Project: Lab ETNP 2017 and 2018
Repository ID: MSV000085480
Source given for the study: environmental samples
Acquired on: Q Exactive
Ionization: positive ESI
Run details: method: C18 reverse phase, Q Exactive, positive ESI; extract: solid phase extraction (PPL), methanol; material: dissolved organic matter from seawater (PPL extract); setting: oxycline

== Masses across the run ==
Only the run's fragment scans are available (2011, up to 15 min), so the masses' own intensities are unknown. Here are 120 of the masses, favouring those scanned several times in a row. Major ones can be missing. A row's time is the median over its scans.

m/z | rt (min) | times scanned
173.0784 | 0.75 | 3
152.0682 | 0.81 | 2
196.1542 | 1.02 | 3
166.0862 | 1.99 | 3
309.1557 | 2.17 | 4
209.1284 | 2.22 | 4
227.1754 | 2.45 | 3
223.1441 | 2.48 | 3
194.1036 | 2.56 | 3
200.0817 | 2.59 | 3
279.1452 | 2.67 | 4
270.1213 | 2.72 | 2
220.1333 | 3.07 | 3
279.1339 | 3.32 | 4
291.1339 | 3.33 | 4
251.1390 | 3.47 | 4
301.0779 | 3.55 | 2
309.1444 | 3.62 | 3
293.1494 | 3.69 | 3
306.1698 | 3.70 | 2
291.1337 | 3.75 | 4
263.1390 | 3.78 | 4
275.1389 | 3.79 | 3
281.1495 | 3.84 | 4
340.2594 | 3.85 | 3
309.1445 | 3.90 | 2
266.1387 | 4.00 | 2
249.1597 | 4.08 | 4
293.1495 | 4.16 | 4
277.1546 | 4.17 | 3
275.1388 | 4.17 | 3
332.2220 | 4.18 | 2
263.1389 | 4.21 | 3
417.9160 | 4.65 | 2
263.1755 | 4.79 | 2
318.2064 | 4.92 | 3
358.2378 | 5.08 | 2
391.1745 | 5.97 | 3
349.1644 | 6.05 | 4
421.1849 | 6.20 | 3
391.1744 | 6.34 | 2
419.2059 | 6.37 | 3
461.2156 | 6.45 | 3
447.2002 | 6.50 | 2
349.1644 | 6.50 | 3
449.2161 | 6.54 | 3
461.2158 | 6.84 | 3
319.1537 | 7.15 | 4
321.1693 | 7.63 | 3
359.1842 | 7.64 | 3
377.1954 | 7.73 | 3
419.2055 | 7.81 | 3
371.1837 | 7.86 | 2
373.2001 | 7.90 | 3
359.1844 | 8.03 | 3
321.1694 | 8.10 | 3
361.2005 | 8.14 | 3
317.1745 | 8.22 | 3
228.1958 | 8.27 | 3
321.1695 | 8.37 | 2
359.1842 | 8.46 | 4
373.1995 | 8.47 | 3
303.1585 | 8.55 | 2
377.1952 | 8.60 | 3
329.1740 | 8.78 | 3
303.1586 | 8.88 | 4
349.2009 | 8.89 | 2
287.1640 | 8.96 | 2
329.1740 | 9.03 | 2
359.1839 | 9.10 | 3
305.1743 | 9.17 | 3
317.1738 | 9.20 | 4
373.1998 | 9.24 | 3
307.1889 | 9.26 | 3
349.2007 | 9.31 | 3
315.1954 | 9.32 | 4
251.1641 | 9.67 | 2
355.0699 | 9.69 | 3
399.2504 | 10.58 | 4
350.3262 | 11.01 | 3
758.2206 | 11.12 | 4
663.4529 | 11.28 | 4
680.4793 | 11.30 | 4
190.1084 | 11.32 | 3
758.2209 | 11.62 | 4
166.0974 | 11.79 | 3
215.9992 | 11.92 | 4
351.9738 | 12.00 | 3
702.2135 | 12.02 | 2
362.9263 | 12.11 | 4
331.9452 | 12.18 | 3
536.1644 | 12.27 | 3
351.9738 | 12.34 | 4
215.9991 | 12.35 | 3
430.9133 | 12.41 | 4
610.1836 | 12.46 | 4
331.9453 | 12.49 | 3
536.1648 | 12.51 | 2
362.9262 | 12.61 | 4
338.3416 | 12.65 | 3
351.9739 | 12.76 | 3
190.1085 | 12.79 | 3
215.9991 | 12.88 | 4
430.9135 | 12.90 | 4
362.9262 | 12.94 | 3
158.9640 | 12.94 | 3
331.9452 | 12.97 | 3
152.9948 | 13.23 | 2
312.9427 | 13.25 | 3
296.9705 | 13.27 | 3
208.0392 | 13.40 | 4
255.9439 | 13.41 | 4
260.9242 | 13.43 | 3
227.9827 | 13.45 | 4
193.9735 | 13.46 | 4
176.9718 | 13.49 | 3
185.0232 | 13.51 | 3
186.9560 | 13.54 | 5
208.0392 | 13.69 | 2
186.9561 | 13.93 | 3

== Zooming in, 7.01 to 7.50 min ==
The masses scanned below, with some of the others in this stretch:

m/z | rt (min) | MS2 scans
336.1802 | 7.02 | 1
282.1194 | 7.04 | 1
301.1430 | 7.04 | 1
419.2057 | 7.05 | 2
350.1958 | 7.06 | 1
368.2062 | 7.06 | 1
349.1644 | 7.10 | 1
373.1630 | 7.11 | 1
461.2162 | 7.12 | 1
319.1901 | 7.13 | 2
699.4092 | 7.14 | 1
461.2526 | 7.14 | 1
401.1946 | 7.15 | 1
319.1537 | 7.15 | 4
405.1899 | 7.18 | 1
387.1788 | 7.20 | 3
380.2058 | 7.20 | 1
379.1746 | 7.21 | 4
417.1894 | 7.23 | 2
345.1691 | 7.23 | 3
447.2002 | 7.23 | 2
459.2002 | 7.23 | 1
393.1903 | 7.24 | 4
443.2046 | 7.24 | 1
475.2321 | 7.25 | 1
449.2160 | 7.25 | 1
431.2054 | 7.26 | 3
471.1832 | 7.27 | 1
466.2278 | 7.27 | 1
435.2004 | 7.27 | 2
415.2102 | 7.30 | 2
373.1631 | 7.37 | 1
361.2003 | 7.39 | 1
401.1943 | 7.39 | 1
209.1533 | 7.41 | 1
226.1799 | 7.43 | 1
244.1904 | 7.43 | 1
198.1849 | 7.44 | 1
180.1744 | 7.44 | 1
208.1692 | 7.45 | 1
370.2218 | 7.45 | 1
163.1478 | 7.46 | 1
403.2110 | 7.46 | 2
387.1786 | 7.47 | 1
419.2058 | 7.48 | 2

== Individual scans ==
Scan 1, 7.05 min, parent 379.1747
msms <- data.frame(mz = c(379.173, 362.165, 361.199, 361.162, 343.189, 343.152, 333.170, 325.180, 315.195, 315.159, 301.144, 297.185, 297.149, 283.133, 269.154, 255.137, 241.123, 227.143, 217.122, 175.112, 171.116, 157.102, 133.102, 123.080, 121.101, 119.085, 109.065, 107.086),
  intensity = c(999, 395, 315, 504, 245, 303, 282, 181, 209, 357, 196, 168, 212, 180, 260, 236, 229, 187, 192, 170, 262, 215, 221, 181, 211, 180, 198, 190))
C20H27O7+; most likely C20H26O7 as [M+H]+. No structure assigned. (p = 0.92).
Peak assignments:
- m/z 107.086 C8H11+
- m/z 109.065 C7H9O+
- m/z 119.085 C9H11+
- m/z 121.101 C9H13+
- m/z 123.080 C8H11O+
- m/z 133.102 C10H13+
- m/z 157.102 C12H13+
- m/z 171.116 C13H15+
- m/z 175.112 C12H15O+
- m/z 217.122 C14H17O2+
- m/z 227.143 C16H19O+
- m/z 241.123 C16H17O2+
- m/z 269.154 C18H21O2+
- m/z 283.133 C18H19O3+
- m/z 297.149 C19H21O3+
- m/z 301.144 C18H21O4+ loss of C2H6O3
- m/z 315.159 C19H23O4+ loss of CH2O2 + H2O
- m/z 333.170 C19H25O5+ loss of CH2O2
- m/z 379.173 C20H27O7+ precursor
Possible structures for C20H26O7 [M+H]+ (probability):
- Chaparrinone, CC1=CC(=O)C(O)C2(C)C1CC1OC(=O)CC3C(C)C(O)C4(O)OCC13C42: 15%
- CC1COC2C1C13OC4OC(=O)CC45C(C(C)(C)C)CC(OC1=O)C35C2O: 6%
- CC1CC(C)(O)C(=O)C2CC3C(O)C4(C)OC25C(C(=O)OC35CC4C)C1=O: 3%
- none of these: 76%

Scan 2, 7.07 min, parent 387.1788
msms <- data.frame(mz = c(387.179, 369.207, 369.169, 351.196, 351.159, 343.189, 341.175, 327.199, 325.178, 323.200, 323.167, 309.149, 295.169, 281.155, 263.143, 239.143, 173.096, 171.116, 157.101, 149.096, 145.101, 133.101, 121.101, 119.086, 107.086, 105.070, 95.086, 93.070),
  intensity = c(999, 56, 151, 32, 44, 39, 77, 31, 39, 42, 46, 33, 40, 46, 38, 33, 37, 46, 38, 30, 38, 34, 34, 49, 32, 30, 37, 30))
Composition C22H27O6+; not identified further. This scan alone may not settle the call. (p = 0.93).
Peak assignments:
- m/z 93.070 C7H9+
- m/z 95.086 C7H11+
- m/z 105.070 C8H9+
- m/z 107.086 C8H11+
- m/z 119.086 C9H11+
- m/z 121.101 C9H13+
- m/z 133.101 C10H13+
- m/z 145.101 C11H13+
- m/z 149.096 C10H13O+
- m/z 157.101 C12H13+
- m/z 171.116 C13H15+
- m/z 173.096 C12H13O+
- m/z 239.143 C17H19O+
- m/z 263.143 C19H19O+
- m/z 295.169 C20H23O2+ loss of C2H4O4
- m/z 309.149 C20H21O3+ loss of C2H6O3
- m/z 341.175 C21H25O4+ loss of CH2O2
- m/z 351.159 C22H23O4+ loss of 2 H2O
- m/z 369.169 C22H25O5+ loss of H2O
- m/z 387.179 C22H27O6+ precursor

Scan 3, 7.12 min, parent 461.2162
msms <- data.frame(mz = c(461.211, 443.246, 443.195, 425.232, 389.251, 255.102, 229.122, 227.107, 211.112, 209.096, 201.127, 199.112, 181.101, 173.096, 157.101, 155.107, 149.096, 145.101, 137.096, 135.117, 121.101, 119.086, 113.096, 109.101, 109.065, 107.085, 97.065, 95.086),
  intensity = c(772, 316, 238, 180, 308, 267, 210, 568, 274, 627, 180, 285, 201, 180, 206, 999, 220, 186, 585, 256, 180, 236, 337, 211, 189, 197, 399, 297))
Formula candidates: C25H33O8+, score 0.69. The first would be C25H32O8 as [M+H]+. If C25H33O8+: assigned product ions: 255.102 C16H15O3+, 229.122 C15H17O2+, 227.107 C15H15O2+, 211.112 C15H15O+, 209.096 C15H13O+, 201.127 C14H17O+, 199.112 C14H15O+, 181.101 C14H13+, 173.096 C12H13O+, 157.101 C12H13+, 155.107 C9H15O2+, 149.096 C10H13O+, 145.101 C11H13+, 137.096 C9H13O+, 135.117 C10H15+, 121.101 C9H13+, 119.086 C9H11+, 113.096 C7H13O+, 109.101 C8H13+, 109.065 C7H9O+, 107.085 C8H11+, 97.065 C6H9O+, 95.086 C7H11+.

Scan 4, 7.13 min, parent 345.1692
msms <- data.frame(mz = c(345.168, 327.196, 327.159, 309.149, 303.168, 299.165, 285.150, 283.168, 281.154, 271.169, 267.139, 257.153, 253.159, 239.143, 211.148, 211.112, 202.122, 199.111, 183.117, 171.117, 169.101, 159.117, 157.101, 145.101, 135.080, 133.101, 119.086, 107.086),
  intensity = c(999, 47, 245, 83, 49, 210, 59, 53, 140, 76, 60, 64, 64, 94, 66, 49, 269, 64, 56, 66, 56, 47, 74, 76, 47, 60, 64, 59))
Composition C20H25O5+; not identified further. (p = 1.00).
Peak assignments:
- m/z 107.086 C8H11+
- m/z 119.086 C9H11+
- m/z 133.101 C10H13+
- m/z 135.080 C9H11O+
- m/z 145.101 C11H13+
- m/z 157.101 C12H13+
- m/z 159.117 C12H15+
- m/z 169.101 C13H13+
- m/z 171.117 C13H15+
- m/z 183.117 C14H15+
- m/z 199.111 C14H15O+
- m/z 211.112 C15H15O+
- m/z 211.148 C16H19+
- m/z 239.143 C17H19O+
- m/z 253.159 C18H21O+ loss of C2H4O4
- m/z 257.153 C17H21O2+ loss of C3H4O3
- m/z 271.169 C18H23O2+ loss of C2H2O3
- m/z 281.154 C19H21O2+ loss of CH2O2 + H2O
- m/z 283.168 C19H23O2+ loss of CH2O3
- m/z 299.165 C19H23O3+ loss of CH2O2
- m/z 309.149 C20H21O3+ loss of 2 H2O
- m/z 327.159 C20H23O4+ loss of H2O
- m/z 345.168 C20H25O5+ precursor

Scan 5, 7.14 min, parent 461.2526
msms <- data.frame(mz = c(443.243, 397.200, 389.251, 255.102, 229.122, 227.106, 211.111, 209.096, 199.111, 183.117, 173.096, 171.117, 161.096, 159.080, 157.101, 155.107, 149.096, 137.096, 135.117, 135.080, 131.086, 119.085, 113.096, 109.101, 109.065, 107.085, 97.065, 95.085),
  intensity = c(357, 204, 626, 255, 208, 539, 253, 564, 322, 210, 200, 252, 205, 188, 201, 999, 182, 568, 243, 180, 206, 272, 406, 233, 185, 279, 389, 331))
Mass differences fit H2O to 443.243. Low-mass fragments fit 171.117 C13H15+, 157.101 C12H13+, 155.107 C9H15O2+, 149.096 C10H13O+, 137.096 C9H13O+, 135.117 C10H15+, 135.080 C9H11O+, 131.086 C10H11+, 119.085 C9H11+, 113.096 C7H13O+, 109.101 C8H13+, 109.065 C7H9O+, 107.085 C8H11+, 97.065 C6H9O+, 95.085 C7H11+.

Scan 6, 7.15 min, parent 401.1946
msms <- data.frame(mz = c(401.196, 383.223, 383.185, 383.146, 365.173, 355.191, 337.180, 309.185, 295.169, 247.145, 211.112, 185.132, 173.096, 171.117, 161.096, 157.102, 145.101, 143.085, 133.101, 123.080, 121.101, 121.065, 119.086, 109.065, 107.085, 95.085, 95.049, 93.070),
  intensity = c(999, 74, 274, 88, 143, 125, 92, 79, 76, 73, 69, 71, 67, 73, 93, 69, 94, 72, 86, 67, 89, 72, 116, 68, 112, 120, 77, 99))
C23H29O6+; most likely C23H28O6 as [M+H]+. No structure assigned. This scan alone may not settle the call. (p = 0.73).
Peak assignments:
- m/z 93.070 C7H9+
- m/z 95.049 C6H7O+
- m/z 95.085 C7H11+
- m/z 107.085 C8H11+
- m/z 109.065 C7H9O+
- m/z 119.086 C9H11+
- m/z 121.065 C8H9O+
- m/z 121.101 C9H13+
- m/z 123.080 C8H11O+
- m/z 133.101 C10H13+
- m/z 143.085 C11H11+
- m/z 145.101 C11H13+
- m/z 157.102 C12H13+
- m/z 161.096 C11H13O+
- m/z 171.117 C13H15+
- m/z 173.096 C12H13O+
- m/z 185.132 C14H17+
- m/z 211.112 C15H15O+
- m/z 295.169 C20H23O2+
- m/z 309.185 C21H25O2+ loss of C2H4O4
- m/z 337.180 C22H25O3+ loss of CH2O2 + H2O
- m/z 355.191 C22H27O4+ loss of CH2O2
- m/z 383.185 C23H27O5+ loss of H2O
- m/z 401.196 C23H29O6+ precursor
Possible structures for C23H28O6 [M+H]+ (probability):
- CC12CCC(=O)C=C1CC(C(=O)O)C1C3CCC4(CCC(=O)O4)C3(C)CC3OC312: 26%
- CC12CC3OC34C(C3CC5(CC(=O)CCC54C)OC3=O)C1CCC21CCC(=O)O1: 5%
- CC12CCC(=O)C=C1CC(C(=O)O)C1C2C(=O)CC2(C)C1CCC21CCC(=O)O1: 4%
- CC12CCC(=O)C=C1C(O)C1C(=O)OC23CCC2(C)C(CCC24CCC(=O)O4)C13: 3%
- none of these: 62%

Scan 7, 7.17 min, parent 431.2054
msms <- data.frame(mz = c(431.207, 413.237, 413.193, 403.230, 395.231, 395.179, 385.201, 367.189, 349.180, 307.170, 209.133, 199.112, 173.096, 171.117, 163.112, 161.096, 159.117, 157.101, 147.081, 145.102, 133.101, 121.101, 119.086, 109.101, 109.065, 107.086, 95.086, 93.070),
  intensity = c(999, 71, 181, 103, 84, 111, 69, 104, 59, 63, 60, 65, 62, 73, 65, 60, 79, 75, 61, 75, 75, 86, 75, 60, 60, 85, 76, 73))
Best ion formula, uncertain: C24H31O7+. (p = 0.79).
Peak assignments:
- m/z 93.070 C7H9+
- m/z 95.086 C7H11+
- m/z 107.086 C8H11+
- m/z 109.065 C7H9O+
- m/z 109.101 C8H13+
- m/z 119.086 C9H11+
- m/z 121.101 C9H13+
- m/z 133.101 C10H13+
- m/z 145.102 C11H13+
- m/z 147.081 C10H11O+
- m/z 157.101 C12H13+
- m/z 159.117 C12H15+
- m/z 161.096 C11H13O+
- m/z 163.112 C11H15O+
- m/z 171.117 C13H15+
- m/z 173.096 C12H13O+
- m/z 199.112 C14H15O+
- m/z 209.133 C16H17+
- m/z 307.170 C21H23O2+
- m/z 349.180 C23H25O3+
- m/z 385.201 C23H29O5+ loss of CH2O2
- m/z 431.207 C24H31O7+ precursor

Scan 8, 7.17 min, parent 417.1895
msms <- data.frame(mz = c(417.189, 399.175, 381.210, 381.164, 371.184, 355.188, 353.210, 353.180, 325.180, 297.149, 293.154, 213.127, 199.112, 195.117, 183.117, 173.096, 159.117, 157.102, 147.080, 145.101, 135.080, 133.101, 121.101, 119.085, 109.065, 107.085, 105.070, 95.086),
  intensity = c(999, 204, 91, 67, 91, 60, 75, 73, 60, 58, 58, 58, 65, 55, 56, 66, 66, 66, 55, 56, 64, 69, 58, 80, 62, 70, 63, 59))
Best ion formula, uncertain: C23H29O7+. This scan alone may not settle the call. (p = 0.87).
Peak assignments:
- m/z 95.086 C7H11+
- m/z 105.070 C8H9+
- m/z 107.085 C8H11+
- m/z 109.065 C7H9O+
- m/z 119.085 C9H11+
- m/z 121.101 C9H13+
- m/z 133.101 C10H13+
- m/z 135.080 C9H11O+
- m/z 145.101 C11H13+
- m/z 147.080 C10H11O+
- m/z 157.102 C12H13+
- m/z 159.117 C12H15+
- m/z 173.096 C12H13O+
- m/z 183.117 C14H15+
- m/z 195.117 C15H15+
- m/z 199.112 C14H15O+
- m/z 213.127 C15H17O+
- m/z 293.154 C20H21O2+
- m/z 297.149 C19H21O3+
- m/z 325.180 C21H25O3+ loss of C2H4O4
- m/z 371.184 C22H27O5+ loss of CH2O2
- m/z 417.189 C23H29O7+ precursor

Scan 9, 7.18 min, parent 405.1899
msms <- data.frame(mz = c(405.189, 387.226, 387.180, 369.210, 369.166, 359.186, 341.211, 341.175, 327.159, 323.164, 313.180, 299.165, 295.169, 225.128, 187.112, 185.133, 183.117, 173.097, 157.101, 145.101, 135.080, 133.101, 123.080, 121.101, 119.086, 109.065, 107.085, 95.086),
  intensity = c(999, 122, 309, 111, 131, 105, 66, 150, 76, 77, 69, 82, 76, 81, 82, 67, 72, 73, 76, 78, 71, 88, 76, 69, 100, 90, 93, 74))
C22H29O7+; most likely C22H28O7 as [M+H]+. No structure assigned. (p = 0.89).
Peak assignments:
- m/z 95.086 C7H11+
- m/z 107.085 C8H11+
- m/z 109.065 C7H9O+
- m/z 119.086 C9H11+
- m/z 121.101 C9H13+
- m/z 123.080 C8H11O+
- m/z 133.101 C10H13+
- m/z 135.080 C9H11O+
- m/z 145.101 C11H13+
- m/z 157.101 C12H13+
- m/z 173.097 C12H13O+
- m/z 183.117 C14H15+
- m/z 185.133 C14H17+
- m/z 187.112 C13H15O+
- m/z 225.128 C16H17O+
- m/z 295.169 C20H23O2+
- m/z 299.165 C19H23O3+
- m/z 313.180 C20H25O3+ loss of C2H4O4
- m/z 323.164 C21H23O3+
- m/z 327.159 C20H23O4+ loss of C2H6O3
- m/z 341.175 C21H25O4+ loss of CH2O2 + H2O
- m/z 359.186 C21H27O5+ loss of CH2O2
- m/z 387.180 C22H27O6+ loss of H2O
- m/z 405.189 C22H29O7+ precursor

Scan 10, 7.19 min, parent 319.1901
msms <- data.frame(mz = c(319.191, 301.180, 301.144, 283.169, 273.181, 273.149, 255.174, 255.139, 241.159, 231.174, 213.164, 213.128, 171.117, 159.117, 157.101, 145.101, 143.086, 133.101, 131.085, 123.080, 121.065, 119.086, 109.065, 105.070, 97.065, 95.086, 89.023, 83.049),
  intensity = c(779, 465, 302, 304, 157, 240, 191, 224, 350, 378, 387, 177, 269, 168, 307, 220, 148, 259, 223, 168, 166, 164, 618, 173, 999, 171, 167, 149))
Level 3: related to the [M+H]+ ion of Testololactone, CC12CCC3C(CC=C4CC(=O)CCC43C)C1CCC(=O)O2, with +O (+15.9949 Da). So [M+H]+ of C19H26O4. The link is tentative.
Peak assignments:
- m/z 83.049 C5H7O+
- m/z 95.086 C7H11+
- m/z 97.065 C6H9O+
- m/z 105.070 C8H9+
- m/z 109.065 C7H9O+
- m/z 119.086 C9H11+
- m/z 121.065 C8H9O+
- m/z 123.080 C8H11O+
- m/z 131.085 C10H11+
- m/z 133.101 C10H13+
- m/z 143.086 C11H11+
- m/z 145.101 C11H13+
- m/z 157.101 C12H13+
- m/z 159.117 C12H15+
- m/z 171.117 C13H15+
- m/z 241.159 C17H21O+ loss of C2H6O3
- m/z 255.139 C17H19O2+
- m/z 255.174 C18H23O+ loss of CH2O2 + H2O
- m/z 283.169 C19H23O2+ loss of 2 H2O
- m/z 301.180 C19H25O3+ loss of H2O
- m/z 319.191 C19H27O4+ precursor

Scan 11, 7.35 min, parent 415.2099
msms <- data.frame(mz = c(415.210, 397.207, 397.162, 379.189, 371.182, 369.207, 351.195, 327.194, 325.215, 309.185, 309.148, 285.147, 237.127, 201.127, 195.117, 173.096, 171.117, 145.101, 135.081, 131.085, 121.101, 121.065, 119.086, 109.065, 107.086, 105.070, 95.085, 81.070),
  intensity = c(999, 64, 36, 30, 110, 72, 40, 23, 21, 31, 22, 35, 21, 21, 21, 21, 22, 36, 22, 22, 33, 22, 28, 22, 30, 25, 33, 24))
Best ion formula, uncertain: C22H32NaO6+. This scan alone may not settle the call. (p = 0.82).
Peak assignments:
- m/z 81.070 C6H9+
- m/z 95.085 C7H11+
- m/z 105.070 C8H9+
- m/z 107.086 C8H11+
- m/z 109.065 C7H9O+
- m/z 119.086 C9H11+
- m/z 121.065 C8H9O+
- m/z 121.101 C9H13+
- m/z 131.085 C10H11+
- m/z 135.081 C9H11O+
- m/z 145.101 C11H13+
- m/z 171.117 C13H15+
- m/z 173.096 C12H13O+
- m/z 195.117 C15H15+
- m/z 201.127 C14H17O+
- m/z 285.147 C16H22NaO3+
- m/z 309.148 C20H21O3+
- m/z 309.185 C21H25O2+
- m/z 327.194 C21H27O3+
- m/z 371.182 C20H28NaO5+ loss of C2H4O
- m/z 415.210 C22H32NaO6+ precursor
Possible structures for C22H32O6 [M+Na]+ (probability):
- Ajugarin II, CC(=O)OCC12C(O)CC(C)C(C)(CCC3=CC(=O)OC3)C1CCCC21CO1: 7%
- Blinin, CC(=O)OCC12CCC(C)C(C)(CCC3=CC(=O)OC3)C1CC(O)C=C2CO: 5%
- none of these: 88%

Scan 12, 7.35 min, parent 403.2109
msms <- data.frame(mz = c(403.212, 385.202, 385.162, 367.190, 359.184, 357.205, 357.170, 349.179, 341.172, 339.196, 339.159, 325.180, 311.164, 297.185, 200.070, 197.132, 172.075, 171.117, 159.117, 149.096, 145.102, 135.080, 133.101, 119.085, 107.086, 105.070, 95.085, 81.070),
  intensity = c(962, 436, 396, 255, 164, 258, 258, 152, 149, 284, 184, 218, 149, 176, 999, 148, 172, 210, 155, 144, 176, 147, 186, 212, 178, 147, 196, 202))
Composition C23H31O6+; not identified further. This scan alone may not settle the call. (p = 0.91).
Peak assignments:
- m/z 81.070 C6H9+
- m/z 95.085 C7H11+
- m/z 105.070 C8H9+
- m/z 107.086 C8H11+
- m/z 119.085 C9H11+
- m/z 133.101 C10H13+
- m/z 135.080 C9H11O+
- m/z 145.102 C11H13+
- m/z 149.096 C10H13O+
- m/z 159.117 C12H15+
- m/z 171.117 C13H15+
- m/z 197.132 C15H17+
- m/z 297.185 C20H25O2+
- m/z 311.164 C20H23O3+ loss of C3H8O3
- m/z 325.180 C21H25O3+ loss of C2H6O3
- m/z 339.159 C21H23O4+
- m/z 339.196 C22H27O3+ loss of CH2O2 + H2O
- m/z 349.179 C23H25O3+ loss of 3 H2O
- m/z 357.170 C21H25O5+ loss of C2H6O
- m/z 357.205 C22H29O4+ loss of CH2O2
- m/z 359.184 C21H27O5+ loss of C2H4O
- m/z 367.190 C23H27O4+ loss of 2 H2O
- m/z 385.202 C23H29O5+ loss of H2O
- m/z 403.212 C23H31O6+ precursor

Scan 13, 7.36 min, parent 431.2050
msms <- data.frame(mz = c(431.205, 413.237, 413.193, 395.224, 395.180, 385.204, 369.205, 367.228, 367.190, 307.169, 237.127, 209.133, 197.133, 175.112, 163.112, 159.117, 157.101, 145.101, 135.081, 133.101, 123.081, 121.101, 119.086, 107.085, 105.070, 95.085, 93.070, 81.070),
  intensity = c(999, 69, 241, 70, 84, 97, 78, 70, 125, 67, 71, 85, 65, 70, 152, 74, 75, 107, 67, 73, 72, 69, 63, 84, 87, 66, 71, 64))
C24H31O7+; most likely C24H30O7 as [M+H]+. No structure assigned. This scan alone may not settle the call. (p = 0.80).
Peak assignments:
- m/z 81.070 C6H9+
- m/z 93.070 C7H9+
- m/z 95.085 C7H11+
- m/z 105.070 C8H9+
- m/z 107.085 C8H11+
- m/z 119.086 C9H11+
- m/z 121.101 C9H13+
- m/z 123.081 C8H11O+
- m/z 133.101 C10H13+
- m/z 135.081 C9H11O+
- m/z 145.101 C11H13+
- m/z 157.101 C12H13+
- m/z 159.117 C12H15+
- m/z 163.112 C11H15O+
- m/z 175.112 C12H15O+
- m/z 197.133 C15H17+
- m/z 209.133 C16H17+
- m/z 237.127 C17H17O+
- m/z 307.169 C21H23O2+
- m/z 367.190 C23H27O4+ loss of CH2O2 + H2O
- m/z 369.205 C23H29O4+ loss of CH2O3
- m/z 431.205 C24H31O7+ precursor

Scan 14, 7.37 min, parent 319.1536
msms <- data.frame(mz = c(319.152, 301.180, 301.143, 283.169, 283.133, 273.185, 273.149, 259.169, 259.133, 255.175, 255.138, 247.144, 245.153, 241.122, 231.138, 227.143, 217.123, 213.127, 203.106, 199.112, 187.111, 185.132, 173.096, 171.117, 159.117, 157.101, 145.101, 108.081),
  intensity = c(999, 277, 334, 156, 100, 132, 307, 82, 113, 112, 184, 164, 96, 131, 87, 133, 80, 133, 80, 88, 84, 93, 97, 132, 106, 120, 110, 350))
Composition C18H23O5+; not identified further. (p = 1.00).
Peak assignments:
- m/z 145.101 C11H13+
- m/z 157.101 C12H13+
- m/z 159.117 C12H15+
- m/z 171.117 C13H15+
- m/z 173.096 C12H13O+
- m/z 185.132 C14H17+
- m/z 187.111 C13H15O+
- m/z 199.112 C14H15O+
- m/z 203.106 C13H15O2+
- m/z 213.127 C15H17O+
- m/z 217.123 C14H17O2+
- m/z 227.143 C16H19O+ loss of C2H4O4
- m/z 231.138 C15H19O2+ loss of C3H4O3
- m/z 241.122 C16H17O2+ loss of C2H6O3
- m/z 245.153 C16H21O2+ loss of C2H2O3
- m/z 255.138 C17H19O2+ loss of CH2O2 + H2O
- m/z 259.133 C16H19O3+ loss of C2H4O2
- m/z 273.149 C17H21O3+ loss of CH2O2
- m/z 283.133 C18H19O3+ loss of 2 H2O
- m/z 301.143 C18H21O4+ loss of H2O
- m/z 319.152 C18H23O5+ precursor

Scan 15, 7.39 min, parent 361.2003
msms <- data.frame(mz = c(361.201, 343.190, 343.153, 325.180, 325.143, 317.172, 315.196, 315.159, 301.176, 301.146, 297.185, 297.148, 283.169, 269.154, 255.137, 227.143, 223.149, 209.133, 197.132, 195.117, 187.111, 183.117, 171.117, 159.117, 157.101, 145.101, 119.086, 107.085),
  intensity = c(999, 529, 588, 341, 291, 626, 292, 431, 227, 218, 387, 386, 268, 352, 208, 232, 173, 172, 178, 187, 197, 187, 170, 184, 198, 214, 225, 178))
Composition C21H29O5+; not identified further. (p = 1.00).
Peak assignments:
- m/z 107.085 C8H11+
- m/z 119.086 C9H11+
- m/z 145.101 C11H13+
- m/z 157.101 C12H13+
- m/z 159.117 C12H15+
- m/z 171.117 C13H15+
- m/z 183.117 C14H15+
- m/z 187.111 C13H15O+
- m/z 195.117 C15H15+
- m/z 197.132 C15H17+
- m/z 209.133 C16H17+
- m/z 223.149 C17H19+
- m/z 227.143 C16H19O+
- m/z 255.137 C17H19O2+
- m/z 269.154 C18H21O2+ loss of C3H8O3
- m/z 283.169 C19H23O2+ loss of C2H6O3
- m/z 297.148 C19H21O3+
- m/z 297.185 C20H25O2+ loss of CH2O2 + H2O
- m/z 315.159 C19H23O4+ loss of C2H6O
- m/z 315.196 C20H27O3+ loss of CH2O2
- m/z 325.180 C21H25O3+ loss of 2 H2O
- m/z 343.190 C21H27O4+ loss of H2O
- m/z 361.201 C21H29O5+ precursor
Possible structures for C21H28O5 [M+H]+ (probability):
- Aldosterone, CC12CCC(=O)C=C1CCC1C2C(O)CC2(C=O)C(C(=O)CO)CCC12: 20%
- C=C1CC23CC1(C)CCC2C12CCC(O)C(C)(C(=O)O1)C2C3C(=O)OC: 4%
- none of these: 76%

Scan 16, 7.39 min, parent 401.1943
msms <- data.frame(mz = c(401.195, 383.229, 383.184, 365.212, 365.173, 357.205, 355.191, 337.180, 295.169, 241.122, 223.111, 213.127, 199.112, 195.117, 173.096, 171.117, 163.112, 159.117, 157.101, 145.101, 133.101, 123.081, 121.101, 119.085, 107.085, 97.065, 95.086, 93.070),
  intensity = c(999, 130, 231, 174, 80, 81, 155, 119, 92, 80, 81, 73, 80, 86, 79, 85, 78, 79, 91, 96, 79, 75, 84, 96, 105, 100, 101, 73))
C23H29O6+; most likely C23H28O6 as [M+H]+. No structure assigned. This scan alone may not settle the call. (p = 0.71).
Peak assignments:
- m/z 93.070 C7H9+
- m/z 95.086 C7H11+
- m/z 97.065 C6H9O+
- m/z 107.085 C8H11+
- m/z 119.085 C9H11+
- m/z 121.101 C9H13+
- m/z 123.081 C8H11O+
- m/z 133.101 C10H13+
- m/z 145.101 C11H13+
- m/z 157.101 C12H13+
- m/z 159.117 C12H15+
- m/z 163.112 C11H15O+
- m/z 171.117 C13H15+
- m/z 173.096 C12H13O+
- m/z 195.117 C15H15+
- m/z 199.112 C14H15O+
- m/z 213.127 C15H17O+
- m/z 223.111 C16H15O+
- m/z 241.122 C16H17O2+
- m/z 295.169 C20H23O2+
- m/z 337.180 C22H25O3+ loss of CH2O2 + H2O
- m/z 355.191 C22H27O4+ loss of CH2O2
- m/z 357.205 C22H29O4+ loss of CO2
- m/z 383.184 C23H27O5+ loss of H2O
- m/z 401.195 C23H29O6+ precursor
Possible structures for C23H28O6 [M+H]+ (probability):
- CC12CCC(=O)C=C1CC(C(=O)O)C1C3CCC4(CCC(=O)O4)C3(C)CC3OC312: 26%
- CC12CC3OC34C(C3CC5(CC(=O)CCC54C)OC3=O)C1CCC21CCC(=O)O1: 5%
- CC12CCC(=O)C=C1CC(C(=O)O)C1C2C(=O)CC2(C)C1CCC21CCC(=O)O1: 4%
- CC12CCC(=O)C=C1C(O)C1C(=O)OC23CCC2(C)C(CCC24CCC(=O)O4)C13: 3%
- none of these: 62%

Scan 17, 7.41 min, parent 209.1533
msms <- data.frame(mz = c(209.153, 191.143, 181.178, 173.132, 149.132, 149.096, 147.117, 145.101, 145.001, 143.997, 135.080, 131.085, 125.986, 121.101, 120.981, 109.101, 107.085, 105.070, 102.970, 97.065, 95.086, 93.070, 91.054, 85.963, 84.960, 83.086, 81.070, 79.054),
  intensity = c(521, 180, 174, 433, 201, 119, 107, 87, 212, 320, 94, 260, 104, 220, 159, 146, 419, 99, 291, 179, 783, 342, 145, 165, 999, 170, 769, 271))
Composition C13H21O2+; not identified further. (p = 0.99).
Peak assignments:
- m/z 79.054 C6H7+
- m/z 81.070 C6H9+
- m/z 83.086 C6H11+
- m/z 91.054 C7H7+
- m/z 93.070 C7H9+
- m/z 95.086 C7H11+
- m/z 97.065 C6H9O+
- m/z 105.070 C8H9+
- m/z 107.085 C8H11+
- m/z 109.101 C8H13+
- m/z 121.101 C9H13+ loss of C4H8O2
- m/z 131.085 C10H11+
- m/z 135.080 C9H11O+ loss of C4H10O
- m/z 145.101 C11H13+
- m/z 147.117 C11H15+ loss of C2H6O2
- m/z 149.096 C10H13O+ loss of C3H8O
- m/z 149.132 C11H17+ loss of C2H4O2
- m/z 173.132 C13H17+ loss of 2 H2O
- m/z 191.143 C13H19O+ loss of H2O
- m/z 209.153 C13H21O2+ precursor

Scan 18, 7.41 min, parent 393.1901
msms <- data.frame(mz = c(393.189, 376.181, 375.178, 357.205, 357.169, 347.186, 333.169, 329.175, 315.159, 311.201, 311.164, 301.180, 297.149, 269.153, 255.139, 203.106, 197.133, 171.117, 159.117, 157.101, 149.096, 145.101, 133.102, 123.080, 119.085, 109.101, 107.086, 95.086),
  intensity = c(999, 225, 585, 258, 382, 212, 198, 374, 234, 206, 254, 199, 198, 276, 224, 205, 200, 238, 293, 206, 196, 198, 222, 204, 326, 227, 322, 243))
C21H29O7+; most likely C21H28O7 as [M+H]+. No structure assigned. (p = 0.86).
Peak assignments:
- m/z 95.086 C7H11+
- m/z 107.086 C8H11+
- m/z 109.101 C8H13+
- m/z 119.085 C9H11+
- m/z 123.080 C8H11O+
- m/z 133.102 C10H13+
- m/z 145.101 C11H13+
- m/z 149.096 C10H13O+
- m/z 157.101 C12H13+
- m/z 159.117 C12H15+
- m/z 171.117 C13H15+
- m/z 197.133 C15H17+
- m/z 203.106 C13H15O2+
- m/z 255.139 C17H19O2+
- m/z 269.153 C18H21O2+
- m/z 297.149 C19H21O3+
- m/z 301.180 C19H25O3+ loss of C2H4O4
- m/z 311.164 C20H23O3+
- m/z 315.159 C19H23O4+ loss of C2H6O3
- m/z 329.175 C20H25O4+ loss of CH2O2 + H2O
- m/z 333.169 C19H25O5+ loss of C2H4O2
- m/z 347.186 C20H27O5+ loss of CH2O2
- m/z 357.169 C21H25O5+ loss of 2 H2O
- m/z 393.189 C21H29O7+ precursor

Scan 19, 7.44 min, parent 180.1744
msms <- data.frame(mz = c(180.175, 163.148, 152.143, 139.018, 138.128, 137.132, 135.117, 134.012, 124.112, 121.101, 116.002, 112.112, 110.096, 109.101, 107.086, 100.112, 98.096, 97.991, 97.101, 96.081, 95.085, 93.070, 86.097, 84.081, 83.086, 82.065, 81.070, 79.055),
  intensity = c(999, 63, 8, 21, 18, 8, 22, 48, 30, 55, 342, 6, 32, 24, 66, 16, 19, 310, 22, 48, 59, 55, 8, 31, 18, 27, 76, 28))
Composition C12H22N+; not identified further. This scan alone may not settle the call.

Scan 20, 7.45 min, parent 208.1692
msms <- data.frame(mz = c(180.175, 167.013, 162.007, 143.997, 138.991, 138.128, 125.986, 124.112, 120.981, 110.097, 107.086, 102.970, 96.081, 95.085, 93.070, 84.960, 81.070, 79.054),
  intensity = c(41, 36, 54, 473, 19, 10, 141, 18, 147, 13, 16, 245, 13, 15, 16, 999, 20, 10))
Composition C13H22NO+; not identified further. This ion alone may not settle the call. Much of the strong signal is not assigned to this ion.

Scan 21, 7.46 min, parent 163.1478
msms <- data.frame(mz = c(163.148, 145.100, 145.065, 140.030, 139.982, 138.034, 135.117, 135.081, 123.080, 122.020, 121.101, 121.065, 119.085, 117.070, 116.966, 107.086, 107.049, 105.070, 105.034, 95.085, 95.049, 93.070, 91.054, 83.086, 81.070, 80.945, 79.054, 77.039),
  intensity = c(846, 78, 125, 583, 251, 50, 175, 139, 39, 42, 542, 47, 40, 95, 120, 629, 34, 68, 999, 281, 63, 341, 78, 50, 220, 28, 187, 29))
Composition C12H19+; not identified further. Possibly formed in the source. (p = 0.99).
Peak assignments:
- m/z 79.054 C6H7+ loss of C6H12
- m/z 81.070 C6H9+ loss of C6H10
- m/z 83.086 C6H11+ loss of C6H8
- m/z 91.054 C7H7+ loss of C5H12
- m/z 93.070 C7H9+ loss of C5H10
- m/z 95.085 C7H11+ loss of C5H8
- m/z 105.070 C8H9+ loss of C4H10
- m/z 107.086 C8H11+ loss of C4H8
- m/z 119.085 C9H11+ loss of C3H8
- m/z 121.101 C9H13+ loss of C3H6
- m/z 135.117 C10H15+ loss of C2H4
- m/z 163.148 C12H19+ precursor

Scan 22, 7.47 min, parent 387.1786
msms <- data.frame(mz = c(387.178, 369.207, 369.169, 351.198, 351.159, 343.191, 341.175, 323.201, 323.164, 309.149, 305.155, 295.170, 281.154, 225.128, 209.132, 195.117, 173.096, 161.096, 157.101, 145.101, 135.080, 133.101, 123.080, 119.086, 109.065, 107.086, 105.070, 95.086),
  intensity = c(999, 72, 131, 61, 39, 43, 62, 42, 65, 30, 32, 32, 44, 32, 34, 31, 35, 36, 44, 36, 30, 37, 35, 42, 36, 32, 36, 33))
Best ion formula, uncertain: C22H27O6+. This scan alone may not settle the call. (p = 0.89).
Peak assignments:
- m/z 95.086 C7H11+
- m/z 105.070 C8H9+
- m/z 107.086 C8H11+
- m/z 109.065 C7H9O+
- m/z 119.086 C9H11+
- m/z 123.080 C8H11O+
- m/z 133.101 C10H13+
- m/z 135.080 C9H11O+
- m/z 145.101 C11H13+
- m/z 157.101 C12H13+
- m/z 161.096 C11H13O+
- m/z 173.096 C12H13O+
- m/z 195.117 C15H15+
- m/z 209.132 C16H17+
- m/z 225.128 C16H17O+
- m/z 281.154 C19H21O2+
- m/z 295.170 C20H23O2+ loss of C2H4O4
- m/z 305.155 C21H21O2+
- m/z 309.149 C20H21O3+ loss of C2H6O3
- m/z 323.164 C21H23O3+ loss of CH2O2 + H2O
- m/z 341.175 C21H25O4+ loss of CH2O2
- m/z 343.191 C21H27O4+ loss of CO2
- m/z 351.159 C22H23O4+ loss of 2 H2O
- m/z 369.169 C22H25O5+ loss of H2O
- m/z 387.178 C22H27O6+ precursor

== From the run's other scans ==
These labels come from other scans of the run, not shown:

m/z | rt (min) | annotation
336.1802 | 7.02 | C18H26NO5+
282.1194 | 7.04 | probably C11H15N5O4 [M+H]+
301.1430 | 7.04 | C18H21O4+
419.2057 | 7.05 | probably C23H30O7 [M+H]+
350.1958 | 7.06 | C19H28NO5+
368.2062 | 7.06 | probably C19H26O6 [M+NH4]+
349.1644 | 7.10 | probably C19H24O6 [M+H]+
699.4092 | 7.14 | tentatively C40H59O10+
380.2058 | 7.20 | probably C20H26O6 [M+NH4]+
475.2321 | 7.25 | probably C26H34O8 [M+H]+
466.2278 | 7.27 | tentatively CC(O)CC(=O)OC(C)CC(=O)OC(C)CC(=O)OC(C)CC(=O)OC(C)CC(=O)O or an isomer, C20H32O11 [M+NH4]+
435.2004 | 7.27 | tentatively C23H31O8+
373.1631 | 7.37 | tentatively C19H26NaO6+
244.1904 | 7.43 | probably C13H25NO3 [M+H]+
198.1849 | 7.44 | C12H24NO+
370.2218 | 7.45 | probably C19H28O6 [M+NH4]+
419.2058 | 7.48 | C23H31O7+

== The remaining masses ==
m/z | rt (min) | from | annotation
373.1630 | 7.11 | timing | probably [M+Na]+ of the molecule that gives 368.2062 (C19H26O6)
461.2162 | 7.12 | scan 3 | unknown
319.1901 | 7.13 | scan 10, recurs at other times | probably C19H26O4 [M+H]+ (perhaps background, or a peak's tail)
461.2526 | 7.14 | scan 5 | unknown
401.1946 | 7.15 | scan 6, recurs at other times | probably C23H28O6 [M+H]+ (perhaps background, or a peak's tail)
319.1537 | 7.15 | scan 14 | C18H23O5+
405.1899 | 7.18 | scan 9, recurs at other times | probably C22H28O7 [M+H]+ (perhaps background, or a peak's tail)
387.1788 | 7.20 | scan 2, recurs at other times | probably C22H27O6+ (perhaps background, or a peak's tail)
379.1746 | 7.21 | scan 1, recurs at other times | probably C20H26O7 [M+H]+ (perhaps background, or a peak's tail)
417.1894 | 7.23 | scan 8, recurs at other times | tentatively C23H29O7+ (perhaps background, or a peak's tail)
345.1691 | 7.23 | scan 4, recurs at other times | C20H25O5+ (perhaps background, or a peak's tail)
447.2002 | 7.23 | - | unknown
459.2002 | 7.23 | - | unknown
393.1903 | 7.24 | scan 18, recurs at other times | probably C21H28O7 [M+H]+ (perhaps background, or a peak's tail)
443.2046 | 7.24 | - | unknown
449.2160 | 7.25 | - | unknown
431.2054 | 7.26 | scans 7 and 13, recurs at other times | probably C24H30O7 [M+H]+ (perhaps background, or a peak's tail)
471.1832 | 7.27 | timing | probably [M+Na]+ of the molecule that gives 466.2278 (C20H32O11)
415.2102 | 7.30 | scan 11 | tentatively C22H32NaO6+
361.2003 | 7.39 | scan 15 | C21H29O5+
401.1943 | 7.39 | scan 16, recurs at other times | probably C23H28O6 [M+H]+ (perhaps background, or a peak's tail)
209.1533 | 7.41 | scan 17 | C13H21O2+
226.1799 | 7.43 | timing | probably [M+H-H2O]+ of the molecule that gives 244.1904 (C13H25NO3)
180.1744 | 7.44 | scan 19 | probably C12H22N+
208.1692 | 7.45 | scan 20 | probably C13H22NO+ (the spectrum may be mixed)
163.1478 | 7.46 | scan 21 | C12H19+
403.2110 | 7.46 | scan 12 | probably C23H31O6+
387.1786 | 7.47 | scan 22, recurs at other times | tentatively C22H27O6+ (perhaps background, or a peak's tail)

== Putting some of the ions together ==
- At 7.06 min, 2 masses probably come from one molecule, C19H26O6: 368.2062 [M+NH4]+ and 373.1630 [M+Na]+.
- At 7.27 min, 2 masses probably come from one molecule, tentatively CC(O)CC(=O)OC(C)CC(=O)OC(C)CC(=O)OC(C)CC(=O)OC(C)CC(=O)O or an isomer (C20H32O11): 466.2278 [M+NH4]+ and 471.1832 [M+Na]+.
- At 7.43 min, 2 masses probably come from one molecule, C13H25NO3: 244.1904 [M+H]+ and 226.1799 [M+H-H2O]+.